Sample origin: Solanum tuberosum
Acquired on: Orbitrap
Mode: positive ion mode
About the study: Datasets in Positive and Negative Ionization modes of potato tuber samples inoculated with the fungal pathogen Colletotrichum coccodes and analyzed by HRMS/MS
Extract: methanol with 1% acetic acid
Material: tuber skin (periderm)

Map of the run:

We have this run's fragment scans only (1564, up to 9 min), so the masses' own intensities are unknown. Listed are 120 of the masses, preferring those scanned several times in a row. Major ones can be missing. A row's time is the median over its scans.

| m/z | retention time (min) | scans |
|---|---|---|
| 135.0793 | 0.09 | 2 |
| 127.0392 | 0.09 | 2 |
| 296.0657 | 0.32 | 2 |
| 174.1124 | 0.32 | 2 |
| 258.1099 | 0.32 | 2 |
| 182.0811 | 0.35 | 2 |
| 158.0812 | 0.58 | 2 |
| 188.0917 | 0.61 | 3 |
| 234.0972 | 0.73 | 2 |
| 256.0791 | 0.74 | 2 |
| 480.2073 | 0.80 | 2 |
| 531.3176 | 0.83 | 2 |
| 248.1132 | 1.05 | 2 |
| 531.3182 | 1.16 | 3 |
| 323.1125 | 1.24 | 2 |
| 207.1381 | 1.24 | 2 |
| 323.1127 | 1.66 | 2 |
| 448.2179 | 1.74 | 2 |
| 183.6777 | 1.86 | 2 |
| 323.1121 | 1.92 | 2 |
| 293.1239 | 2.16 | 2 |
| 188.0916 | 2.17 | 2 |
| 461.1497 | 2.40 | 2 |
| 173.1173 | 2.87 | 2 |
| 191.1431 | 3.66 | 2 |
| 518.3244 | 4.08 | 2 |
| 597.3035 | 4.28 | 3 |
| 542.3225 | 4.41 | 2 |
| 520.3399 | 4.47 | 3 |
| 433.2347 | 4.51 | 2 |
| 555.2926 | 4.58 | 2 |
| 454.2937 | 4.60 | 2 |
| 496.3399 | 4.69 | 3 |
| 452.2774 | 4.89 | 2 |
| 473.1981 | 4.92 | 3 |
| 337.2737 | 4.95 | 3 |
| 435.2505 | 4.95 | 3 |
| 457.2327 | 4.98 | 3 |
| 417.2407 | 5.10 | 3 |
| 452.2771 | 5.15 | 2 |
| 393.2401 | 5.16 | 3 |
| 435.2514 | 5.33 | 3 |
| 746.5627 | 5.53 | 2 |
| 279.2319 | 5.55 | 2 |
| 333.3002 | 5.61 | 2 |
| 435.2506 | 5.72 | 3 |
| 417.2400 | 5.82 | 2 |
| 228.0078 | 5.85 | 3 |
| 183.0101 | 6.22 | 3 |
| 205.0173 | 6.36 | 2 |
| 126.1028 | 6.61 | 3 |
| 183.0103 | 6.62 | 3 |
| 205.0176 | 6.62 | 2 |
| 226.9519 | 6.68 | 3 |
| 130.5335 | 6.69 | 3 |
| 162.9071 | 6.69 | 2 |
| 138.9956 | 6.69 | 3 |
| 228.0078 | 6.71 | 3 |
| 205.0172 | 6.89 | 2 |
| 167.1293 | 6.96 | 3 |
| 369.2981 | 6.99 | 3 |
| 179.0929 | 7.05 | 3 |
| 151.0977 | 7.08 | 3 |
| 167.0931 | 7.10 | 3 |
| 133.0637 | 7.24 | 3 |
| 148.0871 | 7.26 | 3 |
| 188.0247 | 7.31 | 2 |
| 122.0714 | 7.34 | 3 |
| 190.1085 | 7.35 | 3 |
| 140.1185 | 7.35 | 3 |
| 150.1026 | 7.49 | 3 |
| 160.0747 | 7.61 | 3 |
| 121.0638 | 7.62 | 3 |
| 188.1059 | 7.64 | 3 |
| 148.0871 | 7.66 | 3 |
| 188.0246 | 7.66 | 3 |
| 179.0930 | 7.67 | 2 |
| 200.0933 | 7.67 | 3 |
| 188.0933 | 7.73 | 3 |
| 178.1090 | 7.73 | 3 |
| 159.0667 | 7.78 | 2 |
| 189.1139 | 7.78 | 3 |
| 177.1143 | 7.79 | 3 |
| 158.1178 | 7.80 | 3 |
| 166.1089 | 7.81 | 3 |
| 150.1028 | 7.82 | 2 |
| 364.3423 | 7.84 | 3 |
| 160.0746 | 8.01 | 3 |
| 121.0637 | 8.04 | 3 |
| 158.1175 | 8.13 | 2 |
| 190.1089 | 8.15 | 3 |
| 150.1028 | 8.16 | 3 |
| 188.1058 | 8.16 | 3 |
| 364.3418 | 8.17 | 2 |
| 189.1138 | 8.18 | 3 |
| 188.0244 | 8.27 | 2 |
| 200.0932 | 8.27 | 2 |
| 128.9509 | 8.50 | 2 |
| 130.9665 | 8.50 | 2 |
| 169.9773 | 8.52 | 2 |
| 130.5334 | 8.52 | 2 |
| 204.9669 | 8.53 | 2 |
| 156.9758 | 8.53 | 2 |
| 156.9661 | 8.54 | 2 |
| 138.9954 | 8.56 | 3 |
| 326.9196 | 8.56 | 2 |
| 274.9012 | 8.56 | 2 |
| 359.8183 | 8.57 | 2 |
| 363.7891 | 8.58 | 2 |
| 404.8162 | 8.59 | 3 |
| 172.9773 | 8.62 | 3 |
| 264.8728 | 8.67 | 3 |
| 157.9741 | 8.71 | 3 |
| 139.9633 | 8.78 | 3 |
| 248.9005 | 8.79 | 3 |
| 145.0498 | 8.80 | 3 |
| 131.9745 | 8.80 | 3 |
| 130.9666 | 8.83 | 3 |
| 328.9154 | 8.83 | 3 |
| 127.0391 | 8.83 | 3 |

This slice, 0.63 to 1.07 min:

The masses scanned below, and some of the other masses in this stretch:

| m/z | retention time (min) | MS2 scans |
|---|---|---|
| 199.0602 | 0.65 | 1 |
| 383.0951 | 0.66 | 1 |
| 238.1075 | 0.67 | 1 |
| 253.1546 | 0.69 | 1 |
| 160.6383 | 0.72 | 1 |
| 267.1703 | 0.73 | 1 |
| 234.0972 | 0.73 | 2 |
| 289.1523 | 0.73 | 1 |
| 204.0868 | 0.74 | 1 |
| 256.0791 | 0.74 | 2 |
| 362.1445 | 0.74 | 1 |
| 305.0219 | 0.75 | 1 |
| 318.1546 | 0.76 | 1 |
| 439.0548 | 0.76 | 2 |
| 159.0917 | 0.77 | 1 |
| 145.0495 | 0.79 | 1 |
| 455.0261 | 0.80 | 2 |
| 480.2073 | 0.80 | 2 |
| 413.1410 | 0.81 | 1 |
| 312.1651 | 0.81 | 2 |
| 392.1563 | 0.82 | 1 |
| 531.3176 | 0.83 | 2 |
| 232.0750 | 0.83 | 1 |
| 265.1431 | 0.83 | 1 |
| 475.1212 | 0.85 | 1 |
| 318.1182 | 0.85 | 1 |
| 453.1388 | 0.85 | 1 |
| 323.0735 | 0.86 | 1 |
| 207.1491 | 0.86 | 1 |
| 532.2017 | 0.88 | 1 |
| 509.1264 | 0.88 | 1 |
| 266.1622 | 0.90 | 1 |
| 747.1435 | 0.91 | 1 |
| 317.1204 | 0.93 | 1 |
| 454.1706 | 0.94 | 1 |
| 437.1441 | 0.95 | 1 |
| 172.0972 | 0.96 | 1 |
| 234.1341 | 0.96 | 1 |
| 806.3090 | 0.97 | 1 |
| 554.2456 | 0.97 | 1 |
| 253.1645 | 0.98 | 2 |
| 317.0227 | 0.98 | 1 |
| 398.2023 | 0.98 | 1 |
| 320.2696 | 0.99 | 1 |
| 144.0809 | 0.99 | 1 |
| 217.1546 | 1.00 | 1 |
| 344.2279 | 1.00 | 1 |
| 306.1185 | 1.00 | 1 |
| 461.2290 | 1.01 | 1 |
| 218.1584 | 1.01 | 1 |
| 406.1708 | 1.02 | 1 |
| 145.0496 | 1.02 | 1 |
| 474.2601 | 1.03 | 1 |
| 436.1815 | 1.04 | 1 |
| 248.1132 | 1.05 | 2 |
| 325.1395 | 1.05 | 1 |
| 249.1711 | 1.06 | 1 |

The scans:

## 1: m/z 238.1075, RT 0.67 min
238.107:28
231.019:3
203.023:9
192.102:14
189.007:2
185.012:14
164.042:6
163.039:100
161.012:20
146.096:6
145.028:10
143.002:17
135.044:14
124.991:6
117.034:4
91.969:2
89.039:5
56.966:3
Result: Ion C12H16NO4+, likely [M+H]+ of C12H15NO4; structure open.
Peak formulas, by exact mass: 238.107 = precursor; 192.102 = C11H14NO2+; 163.039 = C9H7O3+; 146.096 = C10H12N+; 145.028 = C9H5O2+; 135.044 = C8H7O2+; 117.034 = C8H5O+; 89.039 = C7H5+

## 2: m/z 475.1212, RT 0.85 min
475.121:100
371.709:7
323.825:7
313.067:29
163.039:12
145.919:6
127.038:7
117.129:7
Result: Ion formula probably C21H24NaO11+.
Peak formulas, by exact mass: 475.121 = precursor; 313.067 = C15H14NaO6+; 163.039 = C9H7O3+; 127.038 = C6H7O3+

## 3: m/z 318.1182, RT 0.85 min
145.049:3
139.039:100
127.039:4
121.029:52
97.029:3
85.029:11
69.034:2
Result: Tentatively Benzoic acid + 1O, O-Hex, O=C(O)c1ccc(OC2OC(CO)C(O)C(O)C2O)cc1 or a related isomer (C13H16O8, [M+NH4]+). Likely class: Organooxygen compounds.
Peak formulas, by exact mass: 139.039 = C7H7O3+; 121.029 = C7H5O2+; 85.029 = C4H5O2+
Possible structures for C13H16O8 [M+NH4]+ (probability): Benzoic acid + 1O, O-Hex, O=C(O)c1ccc(OC2OC(CO)C(O)C(O)C2O)cc1: 0.14; glucosyl salicylate, O=C(OC1OC(CO)C(O)C(O)C1O)c1ccccc1O: 0.04; 1-(4-Hydroxybenzoyl)glucose, O=C(OC1OC(CO)C(O)C(O)C1O)c1ccc(O)cc1: 0.04; something else: 0.78

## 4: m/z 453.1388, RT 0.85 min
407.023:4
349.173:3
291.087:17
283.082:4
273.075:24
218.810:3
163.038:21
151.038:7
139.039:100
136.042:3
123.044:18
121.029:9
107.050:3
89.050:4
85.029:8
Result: Ion C21H25O11+, likely [M+H]+ of C21H24O11; structure open. Likely class: Flavonoids.
Peak formulas, by exact mass: 291.087 = C15H15O6+; 283.082 = C13H15O7+; 273.075 = C15H13O5+; 163.038 = C9H7O3+; 151.038 = C8H7O3+; 139.039 = C7H7O3+; 123.044 = C7H7O2+; 121.029 = C7H5O2+; 85.029 = C4H5O2+
Possible structures for C21H24O11 [M+H]+ (probability): Catechin-5-O-glucoside, OCC1OC(Oc2cc(O)cc3c2CC(O)C(c2ccc(O)c(O)c2)O3)C(O)C(O)C1O: 0.26; Catechin 7-O-glucopyranoside, OCC1OC(Oc2cc(O)c3c(c2)OC(c2ccc(O)c(O)c2)C(O)C3)C(O)C(O)C1O: 0.13; Catechin 3'-glucoside, OCC1OC(Oc2cc(C3Oc4cc(O)cc(O)c4CC3O)ccc2O)C(O)C(O)C1O: 0.06; Catechin 4'-O-glucopyranoside, OCC1OC(Oc2ccc(C3Oc4cc(O)cc(O)c4CC3O)cc2O)C(O)C(O)C1O: 0.05; OCC1OC(CO)(OC2Cc3c(O)cc(O)cc3OC2c2ccc(O)c(O)c2)C(O)C1O: 0.05; something else: 0.45

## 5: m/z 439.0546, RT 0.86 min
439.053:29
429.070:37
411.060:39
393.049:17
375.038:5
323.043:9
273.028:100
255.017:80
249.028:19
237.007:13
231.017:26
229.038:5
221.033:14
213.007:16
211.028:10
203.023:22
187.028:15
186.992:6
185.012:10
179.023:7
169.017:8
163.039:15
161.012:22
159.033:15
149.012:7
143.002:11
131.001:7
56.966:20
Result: Reads as metal adduct ion.

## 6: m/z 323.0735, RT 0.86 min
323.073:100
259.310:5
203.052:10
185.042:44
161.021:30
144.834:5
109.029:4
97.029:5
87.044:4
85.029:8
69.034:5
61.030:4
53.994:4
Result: Elutes with scan 3, and together they fit one molecule, C13H16O8, as [M+NH4]+ there and [M+Na]+ here. Tentatively Benzoic acid + 1O, O-Hex, O=C(O)c1ccccc1OC1OC(CO)C(O)C(O)C1O or a related isomer (C13H16O8, [M+Na]+). Likely class: Organooxygen compounds.
Peak formulas, by exact mass: 323.073 = precursor; 203.052 = C6H12NaO6+; 185.042 = C6H10NaO5+; 161.021 = C7H6NaO3+; 109.029 = C6H5O2+; 97.029 = C5H5O2+; 87.044 = C4H7O2+; 85.029 = C4H5O2+; 69.034 = C4H5O+; 61.030 = C2H5O2+
Possible structures for C13H16O8 [M+Na]+ (probability): Benzoic acid + 1O, O-Hex, O=C(O)c1ccccc1OC1OC(CO)C(O)C(O)C1O: 0.13; glucosyl salicylate, O=C(OC1OC(CO)C(O)C(O)C1O)c1ccccc1O: 0.06; something else: 0.81

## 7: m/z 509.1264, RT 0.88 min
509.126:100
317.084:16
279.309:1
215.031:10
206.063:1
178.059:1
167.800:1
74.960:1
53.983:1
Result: Ion formula probably C21H26NaO13+.
Peak formulas, by exact mass: 509.126 = precursor; 215.031 = C10H8NaO4+
Possible structures for C21H26O13 [M+Na]+ (probability): Fabiatrin, COc1cc2ccc(=O)oc2cc1OC1OC(COC2OCC(O)C(O)C2O)C(O)C(O)C1O: 0.18; Cc1cc(=O)c2c(O)cc(OC3OC(COC4OCC(O)C(O)C4O)C(O)C(O)C3O)cc2o1: 0.05; something else: 0.77

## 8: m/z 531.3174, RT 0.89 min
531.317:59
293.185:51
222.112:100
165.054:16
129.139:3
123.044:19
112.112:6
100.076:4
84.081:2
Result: Likely Kukoamine A, O=C(CCc1ccc(O)c(O)c1)NCCCNCCCCNCCCNC(=O)CCc1ccc(O)c(O)c1 (C28H42N4O6, [M+H]+). Likely class: Phenols.
Peak formulas, by exact mass: 531.317 = precursor; 293.185 = C16H25N2O3+ from *CCCCNCCCNC(=O)CCc1ccc(O)c(O)c1; 222.112 = C12H16NO3+ from *CCCNC(=O)CCc1ccc(O)c(O)c1; 165.054 = C9H9O3+ from *C(=O)CCc1ccc(O)c(O)c1; 123.044 = C7H7O2+ from *Cc1ccc(O)c(O)c1; 112.112 = C7H14N+
Possible structures for C28H42N4O6 [M+H]+ (probability): Kukoamine A, O=C(CCc1ccc(O)c(O)c1)NCCCNCCCCNCCCNC(=O)CCc1ccc(O)c(O)c1: 0.82; Kukoamine B, NCCCN(CCCCNCCCNC(=O)CCc1ccc(O)c(O)c1)C(=O)CCc1ccc(O)c(O)c1: 0.14; something else: 0.04

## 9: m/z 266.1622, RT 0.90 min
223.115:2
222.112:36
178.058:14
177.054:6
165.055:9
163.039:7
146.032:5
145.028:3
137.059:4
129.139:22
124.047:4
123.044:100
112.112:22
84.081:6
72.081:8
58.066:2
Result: By mass alone: 129.139 C7H17N2+, 112.112 C7H14N+, 84.081 C5H10N+, 72.081 C4H10N+.

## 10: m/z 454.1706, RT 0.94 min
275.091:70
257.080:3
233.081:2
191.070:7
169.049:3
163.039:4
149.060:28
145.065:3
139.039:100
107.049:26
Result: Likely OCC1OC(Oc2cc(O)c3c(c2)OC(c2ccc(O)cc2)C(O)C3)C(O)C(O)C1O or a close isomer (C21H24O10, [M+NH4]+). Likely class: Flavonoids.
Peak formulas, by exact mass: 275.091 = C15H15O5+; 191.070 = C11H11O3+; 163.039 = C9H7O3+; 149.060 = C9H9O2+; 139.039 = C7H7O3+; 107.049 = C7H7O+
Possible structures for C21H24O10 [M+NH4]+ (probability): OCC1OC(Oc2cc(O)c3c(c2)OC(c2ccc(O)cc2)C(O)C3)C(O)C(O)C1O: 0.25; O=C(Cc1ccc(O)cc1)Cc1c(O)cc(O)cc1OC1OC(CO)C(O)C(O)C1O: 0.04; something else: 0.71

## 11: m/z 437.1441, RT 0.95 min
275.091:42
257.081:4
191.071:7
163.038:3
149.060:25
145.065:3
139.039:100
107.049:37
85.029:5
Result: Elutes with scan 10, and the two masses fit one molecule, C21H24O10, as [M+NH4]+ there and [M+H]+ here. C21H24O10, [M+H]+, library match (level 2). SMILES OCC1OC(Oc2cc(O)c3c(c2)OC(c2ccc(O)cc2)C(O)C3)C(O)C(O)C1O Stereochemistry is not determined. Compound class: Phenylpropanoids and polyketides > Flavonoids.
Peak formulas, by exact mass: 275.091 = C15H15O5+; 257.081 = C15H13O4+; 191.071 = C11H11O3+; 149.060 = C9H9O2+; 145.065 = C10H9O+; 139.039 = C7H7O3+; 107.049 = C7H7O+

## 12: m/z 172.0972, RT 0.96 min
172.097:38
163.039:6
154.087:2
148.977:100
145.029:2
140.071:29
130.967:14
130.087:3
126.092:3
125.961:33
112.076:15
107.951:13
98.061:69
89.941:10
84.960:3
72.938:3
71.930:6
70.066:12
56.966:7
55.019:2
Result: Ion C8H14NO3+, likely [M+H]+ of C8H13NO3; structure open.

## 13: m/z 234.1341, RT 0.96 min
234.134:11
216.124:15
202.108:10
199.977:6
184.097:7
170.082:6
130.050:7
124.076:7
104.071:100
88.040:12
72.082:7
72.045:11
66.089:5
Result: [M+H]+ of C10H19NO5; best candidate, uncertain: Methyl pantothenate, COC(=O)CCNC(=O)C(O)C(C)(C)CO. Likely class: Carboxylic acids and derivatives.
Peak formulas, by exact mass: 234.134 = precursor; 216.124 = C10H18NO4+; 202.108 = C9H16NO4+; 184.097 = C9H14NO3+; 170.082 = C8H12NO3+; 130.050 = C5H8NO3+; 124.076 = C7H10NO+; 104.071 = C4H10NO2+; 88.040 = C3H6NO2+; 72.082 = C4H10N+; 72.045 = C3H6NO+
Possible structures for C10H19NO5 [M+H]+ (probability): Methyl pantothenate, COC(=O)CCNC(=O)C(O)C(C)(C)CO: 0.61; something else: 0.39

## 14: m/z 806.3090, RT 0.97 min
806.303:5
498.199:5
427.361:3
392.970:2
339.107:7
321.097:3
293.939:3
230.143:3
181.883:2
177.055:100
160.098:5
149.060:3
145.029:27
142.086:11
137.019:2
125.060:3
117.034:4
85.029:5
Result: Ion formula probably C35H52NO20+.
Peak formulas, by exact mass: 806.303 = precursor; 498.199 = C23H32NO11+; 339.107 = C16H19O8+; 177.055 = C10H9O3+; 160.098 = C7H14NO3+; 145.029 = C9H5O2+; 142.086 = C7H12NO2+; 85.029 = C4H5O2+

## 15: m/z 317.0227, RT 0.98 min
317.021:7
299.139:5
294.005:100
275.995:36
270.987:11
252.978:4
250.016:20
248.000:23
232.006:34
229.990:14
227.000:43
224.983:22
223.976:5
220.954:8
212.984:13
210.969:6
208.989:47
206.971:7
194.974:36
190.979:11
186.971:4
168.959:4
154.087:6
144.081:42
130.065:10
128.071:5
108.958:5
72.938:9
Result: Likely iron adduct ion: FeC13H13N2O4+.

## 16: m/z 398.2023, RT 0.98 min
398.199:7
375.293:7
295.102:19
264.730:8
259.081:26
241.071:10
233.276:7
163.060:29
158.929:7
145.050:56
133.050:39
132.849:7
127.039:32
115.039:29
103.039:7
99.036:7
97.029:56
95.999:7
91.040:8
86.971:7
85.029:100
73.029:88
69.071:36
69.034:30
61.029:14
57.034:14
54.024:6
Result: Tentatively C=C(C)CCOC1OC(COC2OCC(O)C(O)C2O)C(O)C(O)C1O or a related isomer (C16H28O10, [M+NH4]+). Likely class: Fatty Acyls.
Peak formulas, by exact mass: 398.199 = precursor; 295.102 = C11H19O9+; 163.060 = C6H11O5+; 145.050 = C6H9O4+; 133.050 = C5H9O4+; 127.039 = C6H7O3+; 115.039 = C5H7O3+; 103.039 = C4H7O3+; 97.029 = C5H5O2+; 91.040 = C3H7O3+; 85.029 = C4H5O2+; 73.029 = C3H5O2+; 69.071 = C5H9+; 69.034 = C4H5O+; 61.029 = C2H5O2+; 57.034 = C3H5O+

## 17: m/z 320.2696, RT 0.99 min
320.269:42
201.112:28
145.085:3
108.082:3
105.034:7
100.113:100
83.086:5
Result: Ion formula probably C19H34N3O+. A better scan would help confirm this.
Peak formulas, by exact mass: 320.269 = precursor; 105.034 = C7H5O+; 100.113 = C6H14N+; 83.086 = C6H11+

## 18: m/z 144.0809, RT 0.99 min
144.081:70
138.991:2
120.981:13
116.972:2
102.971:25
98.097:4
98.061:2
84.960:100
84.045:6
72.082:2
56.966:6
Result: Ion formula probably C10H10N+. Some main peaks are unassigned, so the spectrum may be mixed.

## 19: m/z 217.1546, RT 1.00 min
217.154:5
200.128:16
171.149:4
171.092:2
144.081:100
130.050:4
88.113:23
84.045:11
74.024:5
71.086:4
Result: Ion C10H21N2O3+, likely [M+H]+ of C10H20N2O3; structure open. Some main peaks are unassigned, so the spectrum may be mixed.

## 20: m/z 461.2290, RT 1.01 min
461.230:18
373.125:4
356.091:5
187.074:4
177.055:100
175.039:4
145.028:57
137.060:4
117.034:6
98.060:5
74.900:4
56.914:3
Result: Candidate ion formulas, none certain: C24H33N2O7+ 0.39.

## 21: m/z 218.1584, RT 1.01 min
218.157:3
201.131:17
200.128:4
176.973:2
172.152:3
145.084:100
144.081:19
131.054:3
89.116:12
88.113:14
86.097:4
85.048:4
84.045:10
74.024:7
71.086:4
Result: Composition C10H21N2O3+; not identified further. What was isolated is the M+1 isotope of that ion.

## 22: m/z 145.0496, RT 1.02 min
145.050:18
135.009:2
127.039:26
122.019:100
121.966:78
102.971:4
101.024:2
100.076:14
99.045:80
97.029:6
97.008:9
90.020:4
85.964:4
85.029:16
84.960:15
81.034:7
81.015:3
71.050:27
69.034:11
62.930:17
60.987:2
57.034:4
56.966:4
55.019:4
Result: Composition C6H9O4+; not identified further. Some main peaks are unassigned, so the spectrum may be mixed.

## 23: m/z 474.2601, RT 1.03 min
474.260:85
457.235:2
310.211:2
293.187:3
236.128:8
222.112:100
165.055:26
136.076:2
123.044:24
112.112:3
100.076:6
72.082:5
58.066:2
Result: Likely Di-dihydrocaffeoyl spermidine, O=C(CCc1ccc(O)c(O)c1)NCCCCNCCCNC(=O)CCc1ccc(O)c(O)c1 (C25H35N3O6, [M+H]+). Likely class: Phenols.
Peak formulas, by exact mass: 474.260 = precursor; 236.128 = C13H18NO3+ from *CCCCNC(=O)CCc1ccc(O)c(O)c1; 222.112 = C12H16NO3+ from *CCCNC(=O)CCc1ccc(O)c(O)c1; 165.055 = C9H9O3+ from *C(=O)CCc1ccc(O)c(O)c1; 123.044 = C7H7O2+ from *Cc1ccc(O)c(O)c1; 100.076 = C5H10NO+; 72.082 = C4H10N+
Possible structures for C25H35N3O6 [M+H]+ (probability): Di-dihydrocaffeoyl spermidine, O=C(CCc1ccc(O)c(O)c1)NCCCCNCCCNC(=O)CCc1ccc(O)c(O)c1: 0.82; NCCCCN(CCCNC(=O)CCc1ccc(O)c(O)c1)C(=O)CCc1ccc(O)c(O)c1: 0.06; NCCCNCCCCN(C(=O)CCc1ccc(O)c(O)c1)C(=O)CCc1ccc(O)c(O)c1: 0.03; NCCCN(CCCCNC(=O)CCc1ccc(O)c(O)c1)C(=O)CCc1ccc(O)c(O)c1: 0.03; something else: 0.06

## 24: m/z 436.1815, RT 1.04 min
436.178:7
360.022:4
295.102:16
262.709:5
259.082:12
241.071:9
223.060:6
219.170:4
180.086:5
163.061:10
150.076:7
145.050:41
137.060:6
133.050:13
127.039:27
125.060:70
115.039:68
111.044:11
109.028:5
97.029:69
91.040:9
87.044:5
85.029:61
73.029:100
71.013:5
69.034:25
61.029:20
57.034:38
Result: Tentatively guaiacol-GX, COc1ccccc1OC1OC(COC2OCC(O)C(O)C2O)C(O)C(O)C1O or a related isomer (C18H26O11, [M+NH4]+). Likely class: Organooxygen compounds.
Peak formulas, by exact mass: 436.178 = precursor; 295.102 = C11H19O9+; 259.082 = C11H15O7+; 241.071 = C11H13O6+; 223.060 = C11H11O5+; 180.086 = C6H14NO5+; 163.061 = C6H11O5+; 150.076 = C5H12NO4+; 145.050 = C6H9O4+; 137.060 = C8H9O2+; 133.050 = C5H9O4+; 127.039 = C6H7O3+; 125.060 = C7H9O2+; 115.039 = C5H7O3+; 111.044 = C6H7O2+; 109.028 = C6H5O2+; 97.029 = C5H5O2+; 91.040 = C3H7O3+; 87.044 = C4H7O2+; 85.029 = C4H5O2+; 73.029 = C3H5O2+; 71.013 = C3H3O2+; 69.034 = C4H5O+; 61.029 = C2H5O2+; 57.034 = C3H5O+
Possible structures for C18H26O11 [M+NH4]+ (probability): guaiacol-GX, COc1ccccc1OC1OC(COC2OCC(O)C(O)C2O)C(O)C(O)C1O: 0.26; something else: 0.74

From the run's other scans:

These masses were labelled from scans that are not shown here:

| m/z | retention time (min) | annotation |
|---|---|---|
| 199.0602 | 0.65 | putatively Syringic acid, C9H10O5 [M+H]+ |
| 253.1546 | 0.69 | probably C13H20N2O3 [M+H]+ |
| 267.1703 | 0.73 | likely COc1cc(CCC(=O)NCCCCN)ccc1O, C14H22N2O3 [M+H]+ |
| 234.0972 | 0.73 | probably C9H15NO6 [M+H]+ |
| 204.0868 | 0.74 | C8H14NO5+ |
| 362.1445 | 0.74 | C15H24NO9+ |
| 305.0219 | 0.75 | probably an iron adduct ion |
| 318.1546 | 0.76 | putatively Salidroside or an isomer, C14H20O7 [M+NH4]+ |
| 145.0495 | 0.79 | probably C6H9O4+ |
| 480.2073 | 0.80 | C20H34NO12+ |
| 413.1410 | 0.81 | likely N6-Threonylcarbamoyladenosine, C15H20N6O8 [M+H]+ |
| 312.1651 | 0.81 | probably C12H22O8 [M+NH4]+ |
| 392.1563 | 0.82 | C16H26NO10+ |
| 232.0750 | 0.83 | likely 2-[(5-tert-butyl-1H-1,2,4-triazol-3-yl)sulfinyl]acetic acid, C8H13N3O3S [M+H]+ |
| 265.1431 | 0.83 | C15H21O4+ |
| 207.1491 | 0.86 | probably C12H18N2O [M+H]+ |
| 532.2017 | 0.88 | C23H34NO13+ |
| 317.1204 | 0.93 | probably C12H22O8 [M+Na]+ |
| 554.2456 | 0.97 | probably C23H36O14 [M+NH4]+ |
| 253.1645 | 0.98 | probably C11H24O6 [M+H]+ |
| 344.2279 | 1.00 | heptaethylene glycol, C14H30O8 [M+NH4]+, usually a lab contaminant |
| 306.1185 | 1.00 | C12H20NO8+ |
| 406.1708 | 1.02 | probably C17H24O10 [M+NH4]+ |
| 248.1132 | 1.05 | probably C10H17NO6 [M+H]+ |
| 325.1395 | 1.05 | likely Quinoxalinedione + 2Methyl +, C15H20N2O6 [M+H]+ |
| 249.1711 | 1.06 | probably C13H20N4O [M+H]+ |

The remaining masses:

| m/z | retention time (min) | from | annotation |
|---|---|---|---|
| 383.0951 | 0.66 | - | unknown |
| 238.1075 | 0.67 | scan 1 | probably C12H15NO4 [M+H]+ |
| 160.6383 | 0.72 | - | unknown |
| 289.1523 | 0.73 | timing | probably [M+Na]+ of the molecule that gives 267.1703 (likely COc1cc(CCC(=O)NCCCCN)ccc1O) |
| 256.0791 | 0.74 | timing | probably [M+Na]+ of the molecule that gives 234.0972 (C9H15NO6) |
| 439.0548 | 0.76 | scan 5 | probably a metal adduct ion |
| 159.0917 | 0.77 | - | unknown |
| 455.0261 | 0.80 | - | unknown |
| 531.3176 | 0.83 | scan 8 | likely Kukoamine A, C28H42N4O6 [M+H]+ |
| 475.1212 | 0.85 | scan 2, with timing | probably [M+Na]+ of the molecule that gives 453.1388 (C21H24O11) |
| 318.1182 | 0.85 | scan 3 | tentatively Benzoic acid + 1O, O-Hex or an isomer, C13H16O8 [M+NH4]+ |
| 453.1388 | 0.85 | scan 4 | probably C21H24O11 [M+H]+ |
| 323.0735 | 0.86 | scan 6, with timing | probably [M+Na]+ of the molecule that gives 318.1182 (tentatively Benzoic acid + 1O, O-Hex or an isomer) |
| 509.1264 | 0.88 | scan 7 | tentatively C21H26NaO13+ |
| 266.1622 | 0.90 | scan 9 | unknown |
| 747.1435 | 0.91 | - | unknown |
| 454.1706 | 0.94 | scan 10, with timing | probably [M+NH4]+ of the molecule that gives 437.1441 (C21H24O10) |
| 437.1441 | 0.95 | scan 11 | putatively OCC1OC(Oc2cc(O)c3c(c2)OC(c2ccc(O)cc2)C(O)C3)C(O)C(O)C1O or an isomer, C21H24O10 [M+H]+ |
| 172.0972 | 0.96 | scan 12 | probably C8H13NO3 [M+H]+ |
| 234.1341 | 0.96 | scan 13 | tentatively Methyl pantothenate, C10H19NO5 [M+H]+ |
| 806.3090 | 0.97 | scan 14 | tentatively C35H52NO20+ |
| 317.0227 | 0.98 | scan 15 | probably an iron adduct ion |
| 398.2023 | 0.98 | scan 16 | tentatively C=C(C)CCOC1OC(COC2OCC(O)C(O)C2O)C(O)C(O)C1O or an isomer, C16H28O10 [M+NH4]+ |
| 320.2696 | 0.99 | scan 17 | tentatively C19H34N3O+ |
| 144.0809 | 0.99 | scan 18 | tentatively C10H10N+ (the spectrum may be mixed) |
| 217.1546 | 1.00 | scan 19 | probably C10H20N2O3 [M+H]+ (the spectrum may be mixed) |
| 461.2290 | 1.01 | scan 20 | unknown |
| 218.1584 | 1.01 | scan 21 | perhaps an isotope peak of C10H21N2O3+ |
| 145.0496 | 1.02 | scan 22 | probably C6H9O4+ (the spectrum may be mixed) |
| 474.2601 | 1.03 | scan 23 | likely Di-dihydrocaffeoyl spermidine, C25H35N3O6 [M+H]+ |
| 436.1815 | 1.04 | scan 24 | tentatively guaiacol-GX or an isomer, C18H26O11 [M+NH4]+ |

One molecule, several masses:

- At 0.73 min, 2 masses probably come from one molecule, likely COc1cc(CCC(=O)NCCCCN)ccc1O (C14H22N2O3): 267.1703 [M+H]+ and 289.1523 [M+Na]+.
- At 0.73 min, 2 masses probably come from one molecule, C9H15NO6: 234.0972 [M+H]+ and 256.0791 [M+Na]+.
- At 0.85 min, 2 masses probably come from one molecule, tentatively Benzoic acid + 1O, O-Hex or an isomer (C13H16O8): 318.1182 [M+NH4]+ and 323.0735 [M+Na]+.
- At 0.85 min, 2 masses probably come from one molecule, C21H24O11: 453.1388 [M+H]+ and 475.1212 [M+Na]+.
- At 0.95 min, 2 masses probably come from one molecule, putatively OCC1OC(Oc2cc(O)c3c(c2)OC(c2ccc(O)cc2)C(O)C3)C(O)C(O)C1O or an isomer (C21H24O10): 437.1441 [M+H]+ and 454.1706 [M+NH4]+.